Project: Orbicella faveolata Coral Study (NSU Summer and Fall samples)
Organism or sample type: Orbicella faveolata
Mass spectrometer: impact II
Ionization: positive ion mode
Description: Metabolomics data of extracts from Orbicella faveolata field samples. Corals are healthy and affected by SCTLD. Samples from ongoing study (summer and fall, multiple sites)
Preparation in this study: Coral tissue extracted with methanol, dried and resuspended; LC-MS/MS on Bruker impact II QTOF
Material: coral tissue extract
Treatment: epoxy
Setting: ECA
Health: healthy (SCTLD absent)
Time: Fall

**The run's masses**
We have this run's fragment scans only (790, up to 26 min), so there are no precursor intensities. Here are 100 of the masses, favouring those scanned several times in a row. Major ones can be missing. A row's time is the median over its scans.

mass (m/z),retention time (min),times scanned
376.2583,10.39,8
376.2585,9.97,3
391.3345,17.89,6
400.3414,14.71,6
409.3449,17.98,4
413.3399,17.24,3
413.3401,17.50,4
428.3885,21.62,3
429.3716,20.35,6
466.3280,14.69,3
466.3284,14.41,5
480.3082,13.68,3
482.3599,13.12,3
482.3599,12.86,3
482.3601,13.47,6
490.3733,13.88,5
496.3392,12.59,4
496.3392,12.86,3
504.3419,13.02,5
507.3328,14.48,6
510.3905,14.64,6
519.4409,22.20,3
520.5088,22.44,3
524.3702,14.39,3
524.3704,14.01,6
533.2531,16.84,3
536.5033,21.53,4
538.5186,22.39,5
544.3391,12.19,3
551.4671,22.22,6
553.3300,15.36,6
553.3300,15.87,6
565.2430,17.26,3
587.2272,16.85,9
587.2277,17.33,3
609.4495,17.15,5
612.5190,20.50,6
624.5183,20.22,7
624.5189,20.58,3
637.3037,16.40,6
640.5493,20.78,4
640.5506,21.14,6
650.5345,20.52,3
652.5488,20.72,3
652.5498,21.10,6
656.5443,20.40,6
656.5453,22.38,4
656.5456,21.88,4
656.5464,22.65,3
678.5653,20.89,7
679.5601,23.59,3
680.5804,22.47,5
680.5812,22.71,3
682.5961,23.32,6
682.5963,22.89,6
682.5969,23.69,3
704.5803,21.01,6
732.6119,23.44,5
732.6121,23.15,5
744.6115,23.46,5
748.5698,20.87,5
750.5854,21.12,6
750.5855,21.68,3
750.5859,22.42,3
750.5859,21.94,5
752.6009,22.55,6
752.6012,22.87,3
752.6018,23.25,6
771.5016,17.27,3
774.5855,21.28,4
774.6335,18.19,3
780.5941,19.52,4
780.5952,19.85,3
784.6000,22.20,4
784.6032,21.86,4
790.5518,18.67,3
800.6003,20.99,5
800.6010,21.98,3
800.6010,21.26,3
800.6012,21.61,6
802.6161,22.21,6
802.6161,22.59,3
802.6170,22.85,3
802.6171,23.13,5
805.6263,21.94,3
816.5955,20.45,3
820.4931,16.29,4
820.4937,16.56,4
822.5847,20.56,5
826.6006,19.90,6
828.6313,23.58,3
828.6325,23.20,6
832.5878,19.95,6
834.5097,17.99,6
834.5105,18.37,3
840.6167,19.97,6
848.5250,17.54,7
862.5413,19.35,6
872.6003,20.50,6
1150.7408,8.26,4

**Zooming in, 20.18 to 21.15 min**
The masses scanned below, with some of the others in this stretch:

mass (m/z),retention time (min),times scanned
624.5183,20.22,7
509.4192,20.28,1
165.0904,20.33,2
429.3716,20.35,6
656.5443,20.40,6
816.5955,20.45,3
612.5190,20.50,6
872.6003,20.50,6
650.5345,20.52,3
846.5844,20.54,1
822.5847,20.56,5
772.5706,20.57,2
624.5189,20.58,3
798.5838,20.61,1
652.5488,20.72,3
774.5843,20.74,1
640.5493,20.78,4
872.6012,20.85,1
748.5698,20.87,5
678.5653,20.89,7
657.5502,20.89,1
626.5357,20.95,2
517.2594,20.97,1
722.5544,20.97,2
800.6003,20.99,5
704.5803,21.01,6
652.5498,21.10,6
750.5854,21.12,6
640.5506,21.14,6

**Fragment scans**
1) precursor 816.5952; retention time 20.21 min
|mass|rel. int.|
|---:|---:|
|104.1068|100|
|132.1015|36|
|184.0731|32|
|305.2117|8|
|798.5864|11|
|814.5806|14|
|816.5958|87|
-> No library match. No formula scored well. Neutral losses: H2O to 798.5864. Fragments with one fitting formula: 104.1068 C5H14NO+.

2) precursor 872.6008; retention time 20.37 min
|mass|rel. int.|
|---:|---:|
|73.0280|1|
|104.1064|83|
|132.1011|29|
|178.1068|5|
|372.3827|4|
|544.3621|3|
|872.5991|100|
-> Tentative composition C54H82NO8+.
Annotated peaks: 872.5991 C54H82NO8+ (precursor); 372.3827 C23H50NO2+; 178.1068 C7H16NO4+; 132.1011 C6H14NO2+; 104.1064 C5H14NO+

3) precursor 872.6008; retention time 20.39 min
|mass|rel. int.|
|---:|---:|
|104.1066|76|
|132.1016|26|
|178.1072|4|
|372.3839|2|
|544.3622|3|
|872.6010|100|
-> Tentative composition C54H82NO8+.
Annotated peaks: 872.6010 C54H82NO8+ (precursor); 544.3622 C32H50NO6+; 178.1072 C7H16NO4+; 132.1016 C6H14NO2+; 104.1066 C5H14NO+

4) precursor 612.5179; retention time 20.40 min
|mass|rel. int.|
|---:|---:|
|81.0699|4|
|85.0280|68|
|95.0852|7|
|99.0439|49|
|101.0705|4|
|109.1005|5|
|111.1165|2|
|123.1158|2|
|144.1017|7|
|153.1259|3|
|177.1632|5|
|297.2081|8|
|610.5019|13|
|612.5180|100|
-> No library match. Formula candidates: C36H70NO6+ 0.84. Assuming C36H70NO6+: assigned product ions: 177.1632 C13H21+, 109.1005 C8H13+, 99.0439 C5H7O2+, 95.0852 C7H11+, 85.0280 C4H5O2+, 81.0699 C6H9+.

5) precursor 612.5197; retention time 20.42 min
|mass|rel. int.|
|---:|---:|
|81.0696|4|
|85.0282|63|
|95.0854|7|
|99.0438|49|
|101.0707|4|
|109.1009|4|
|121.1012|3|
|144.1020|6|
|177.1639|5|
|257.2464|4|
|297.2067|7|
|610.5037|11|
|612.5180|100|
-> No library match. Formula candidates: C36H70NO6+ 0.76. Assuming C36H70NO6+: peaks explained: 297.2067 C17H29O4+, 257.2464 C16H33O2+, 177.1639 C13H21+, 121.1012 C9H13+, 109.1009 C8H13+, 99.0438 C5H7O2+, 95.0854 C7H11+, 85.0282 C4H5O2+, 81.0696 C6H9+.

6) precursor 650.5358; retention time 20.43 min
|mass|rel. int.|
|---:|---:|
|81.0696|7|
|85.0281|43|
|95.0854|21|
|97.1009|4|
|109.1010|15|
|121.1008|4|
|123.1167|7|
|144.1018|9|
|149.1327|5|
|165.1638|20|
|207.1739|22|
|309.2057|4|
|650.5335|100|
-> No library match. Formula candidates: C39H72NO6+ 0.49. Fragments with one fitting formula: 165.1638 C12H21+, 149.1327 C11H17+, 123.1167 C9H15+, 121.1008 C9H13+, 109.1010 C8H13+, 97.1009 C7H13+, 95.0854 C7H11+, 85.0281 C4H5O2+, 81.0696 C6H9+.

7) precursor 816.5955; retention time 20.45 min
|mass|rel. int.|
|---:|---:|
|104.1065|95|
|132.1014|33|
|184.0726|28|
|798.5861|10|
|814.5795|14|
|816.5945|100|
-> Tentative composition C48H82NO9+. Another ion of the same compound would help confirm this. Estimated probability 0.74.
Annotated peaks: 816.5945 C48H82NO9+ (precursor); 798.5861 C48H80NO8+ loss of H2O; 132.1014 C6H14NO2+; 104.1065 C5H14NO+

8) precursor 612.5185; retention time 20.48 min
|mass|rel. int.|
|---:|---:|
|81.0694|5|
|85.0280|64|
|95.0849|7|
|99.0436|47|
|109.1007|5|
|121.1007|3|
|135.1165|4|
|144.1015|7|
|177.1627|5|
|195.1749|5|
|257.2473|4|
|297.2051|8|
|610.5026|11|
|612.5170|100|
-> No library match. Formula candidates: C36H70NO6+ 0.83. Assuming C36H70NO6+: assigned product ions: 297.2051 C17H29O4+, 257.2473 C16H33O2+, 195.1749 C13H23O+, 177.1627 C13H21+, 135.1165 C10H15+, 121.1007 C9H13+, 109.1007 C8H13+, 99.0436 C5H7O2+, 95.0849 C7H11+, 85.0280 C4H5O2+, 81.0694 C6H9+.

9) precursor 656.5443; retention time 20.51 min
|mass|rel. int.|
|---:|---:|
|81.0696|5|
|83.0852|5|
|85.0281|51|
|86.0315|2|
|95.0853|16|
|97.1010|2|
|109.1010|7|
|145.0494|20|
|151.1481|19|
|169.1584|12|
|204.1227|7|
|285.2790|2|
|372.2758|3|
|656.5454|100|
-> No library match. No formula scored well. Fragments with one fitting formula: 151.1481 C11H19+, 109.1010 C8H13+, 95.0853 C7H11+, 85.0281 C4H5O2+, 83.0852 C6H11+, 81.0696 C6H9+.

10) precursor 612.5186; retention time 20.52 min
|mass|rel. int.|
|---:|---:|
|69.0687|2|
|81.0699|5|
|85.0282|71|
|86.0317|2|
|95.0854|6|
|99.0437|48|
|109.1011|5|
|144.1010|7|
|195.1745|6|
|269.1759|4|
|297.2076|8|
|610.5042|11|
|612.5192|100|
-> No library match. Formula candidates: C36H70NO6+ 0.84. Assuming C36H70NO6+: assigned product ions: 269.1759 C15H25O4+, 195.1745 C13H23O+, 109.1011 C8H13+, 99.0437 C5H7O2+, 95.0854 C7H11+, 85.0282 C4H5O2+, 81.0699 C6H9+.

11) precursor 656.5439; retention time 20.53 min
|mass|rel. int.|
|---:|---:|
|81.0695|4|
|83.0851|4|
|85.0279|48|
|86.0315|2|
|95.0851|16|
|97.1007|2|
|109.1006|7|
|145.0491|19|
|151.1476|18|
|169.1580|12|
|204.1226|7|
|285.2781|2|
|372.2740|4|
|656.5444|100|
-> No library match. No formula scored well. Fragments with one fitting formula: 151.1476 C11H19+, 109.1006 C8H13+, 95.0851 C7H11+, 85.0279 C4H5O2+, 83.0851 C6H11+, 81.0695 C6H9+.

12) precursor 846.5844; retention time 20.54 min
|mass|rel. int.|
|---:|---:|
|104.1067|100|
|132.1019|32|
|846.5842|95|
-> Tentative composition C52H80NO8+.
Annotated peaks: 846.5842 C52H80NO8+ (precursor); 132.1019 C6H14NO2+; 104.1067 C5H14NO+

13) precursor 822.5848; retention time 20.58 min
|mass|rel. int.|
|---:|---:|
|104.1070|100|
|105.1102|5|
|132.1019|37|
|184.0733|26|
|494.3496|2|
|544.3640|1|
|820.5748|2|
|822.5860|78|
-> Tentative composition C50H80NO8+.
Annotated peaks: 822.5860 C50H80NO8+ (precursor); 132.1019 C6H14NO2+; 104.1070 C5H14NO+

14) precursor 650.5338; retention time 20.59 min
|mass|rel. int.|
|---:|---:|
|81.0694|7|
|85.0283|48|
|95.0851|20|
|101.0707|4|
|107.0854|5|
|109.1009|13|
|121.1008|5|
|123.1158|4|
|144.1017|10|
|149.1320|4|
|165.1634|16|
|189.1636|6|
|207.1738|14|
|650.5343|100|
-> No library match. Formula candidates: C39H72NO6+ 0.79. Assuming C39H72NO6+: assigned ions: 207.1738 C14H23O+, 189.1636 C14H21+, 165.1634 C12H21+, 149.1320 C11H17+, 123.1158 C9H15+, 121.1008 C9H13+, 109.1009 C8H13+, 107.0854 C8H11+, 95.0851 C7H11+, 85.0283 C4H5O2+, 81.0694 C6H9+.

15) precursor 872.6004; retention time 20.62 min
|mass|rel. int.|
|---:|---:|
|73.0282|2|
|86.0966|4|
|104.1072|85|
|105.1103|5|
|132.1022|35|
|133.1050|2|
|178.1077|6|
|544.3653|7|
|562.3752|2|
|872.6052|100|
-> Tentative composition C54H82NO8+.
Annotated peaks: 872.6052 C54H82NO8+ (precursor); 544.3653 C32H50NO6+; 178.1077 C7H16NO4+; 132.1022 C6H14NO2+; 104.1072 C5H14NO+; 86.0966 C5H12N+

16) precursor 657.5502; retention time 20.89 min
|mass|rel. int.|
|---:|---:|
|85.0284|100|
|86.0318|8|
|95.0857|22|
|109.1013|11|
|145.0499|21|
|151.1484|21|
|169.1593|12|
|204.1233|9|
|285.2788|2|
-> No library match. Formula candidates: C36H73N4O6+ 0.08. Fragments with one fitting formula: 169.1593 C11H21O+, 151.1484 C11H19+, 109.1013 C8H13+, 95.0857 C7H11+, 85.0284 C4H5O2+.

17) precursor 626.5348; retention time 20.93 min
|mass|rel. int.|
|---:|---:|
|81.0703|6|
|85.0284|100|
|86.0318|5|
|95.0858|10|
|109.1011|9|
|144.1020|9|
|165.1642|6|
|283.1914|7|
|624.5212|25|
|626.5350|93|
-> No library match. Formula candidates: C37H72NO6+ 0.83. Assuming C37H72NO6+: fragment formulas: 283.1914 C16H27O4+, 165.1642 C12H21+, 109.1011 C8H13+, 95.0858 C7H11+, 85.0284 C4H5O2+, 81.0703 C6H9+.

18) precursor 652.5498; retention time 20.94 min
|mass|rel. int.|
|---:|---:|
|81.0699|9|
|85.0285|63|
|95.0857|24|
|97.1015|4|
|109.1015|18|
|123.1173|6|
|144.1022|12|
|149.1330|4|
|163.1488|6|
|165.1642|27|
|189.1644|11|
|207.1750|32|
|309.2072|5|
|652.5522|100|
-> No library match. Formula candidates: C39H74NO6+ 0.75. Assuming C39H74NO6+: fragment formulas: 309.2072 C18H29O4+, 207.1750 C14H23O+, 189.1644 C14H21+, 165.1642 C12H21+, 163.1488 C12H19+, 149.1330 C11H17+, 123.1173 C9H15+, 109.1015 C8H13+, 97.1015 C7H13+, 95.0857 C7H11+, 85.0285 C4H5O2+, 81.0699 C6H9+.

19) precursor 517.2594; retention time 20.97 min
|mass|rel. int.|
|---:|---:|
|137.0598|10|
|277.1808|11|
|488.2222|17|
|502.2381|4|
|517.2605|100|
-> Likely formula C33H32N4O2 ([M+H]+, ion C33H33N4O2+). Estimated probability 0.72. Class: Tetrapyrroles and derivatives. This scan alone may not settle the call.
Candidates for C33H32N4O2 [M+H]+, with the chance of each: C=CC1=C(C)c2cc3[nH]c4c5c6[nH]c(cc7nc(cc1n2)C(C)=C7CC)c(C)c6C(=O)C5=C(O)CCC4C3C, p=0.28; none of these, p=0.72
Annotated peaks: 517.2605 C33H33N4O2+ (precursor); 502.2381 C32H30N4O2+•; 488.2222 C31H28N4O2+•; 277.1808 C20H23N+•; 137.0598 C8H9O2+

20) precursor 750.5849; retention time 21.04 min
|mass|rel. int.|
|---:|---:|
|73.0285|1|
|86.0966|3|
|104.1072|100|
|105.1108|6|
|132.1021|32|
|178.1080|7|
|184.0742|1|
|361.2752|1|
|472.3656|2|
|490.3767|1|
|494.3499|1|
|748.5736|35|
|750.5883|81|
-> Likely formula C44H79NO8 ([M+H]+, ion C44H80NO8+). Estimated probability 0.85.
Annotated peaks: 750.5883 C44H80NO8+ (precursor); 178.1080 C7H16NO4+; 132.1021 C6H14NO2+; 104.1072 C5H14NO+

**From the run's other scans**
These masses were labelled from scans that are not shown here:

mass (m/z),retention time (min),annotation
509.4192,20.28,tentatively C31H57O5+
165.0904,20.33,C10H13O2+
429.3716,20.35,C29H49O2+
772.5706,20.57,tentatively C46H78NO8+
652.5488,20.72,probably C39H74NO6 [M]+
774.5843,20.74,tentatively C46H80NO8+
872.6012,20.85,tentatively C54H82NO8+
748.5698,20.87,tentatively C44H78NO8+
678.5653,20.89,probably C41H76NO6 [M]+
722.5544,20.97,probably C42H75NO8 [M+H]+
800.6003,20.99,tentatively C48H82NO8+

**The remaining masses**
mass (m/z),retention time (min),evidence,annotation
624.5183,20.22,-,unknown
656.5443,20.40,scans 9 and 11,unknown
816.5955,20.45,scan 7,tentatively C48H82NO9+
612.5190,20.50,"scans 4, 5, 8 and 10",unknown
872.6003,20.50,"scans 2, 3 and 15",tentatively C54H82NO8+
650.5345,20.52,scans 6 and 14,unknown
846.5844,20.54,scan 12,tentatively C52H80NO8+
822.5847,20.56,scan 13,tentatively C50H80NO8+
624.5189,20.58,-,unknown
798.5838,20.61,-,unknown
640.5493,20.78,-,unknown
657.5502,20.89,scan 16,unknown
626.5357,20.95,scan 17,unknown
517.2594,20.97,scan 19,probably C33H32N4O2 [M+H]+
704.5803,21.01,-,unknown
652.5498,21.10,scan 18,unknown
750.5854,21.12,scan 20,probably C44H79NO8 [M+H]+
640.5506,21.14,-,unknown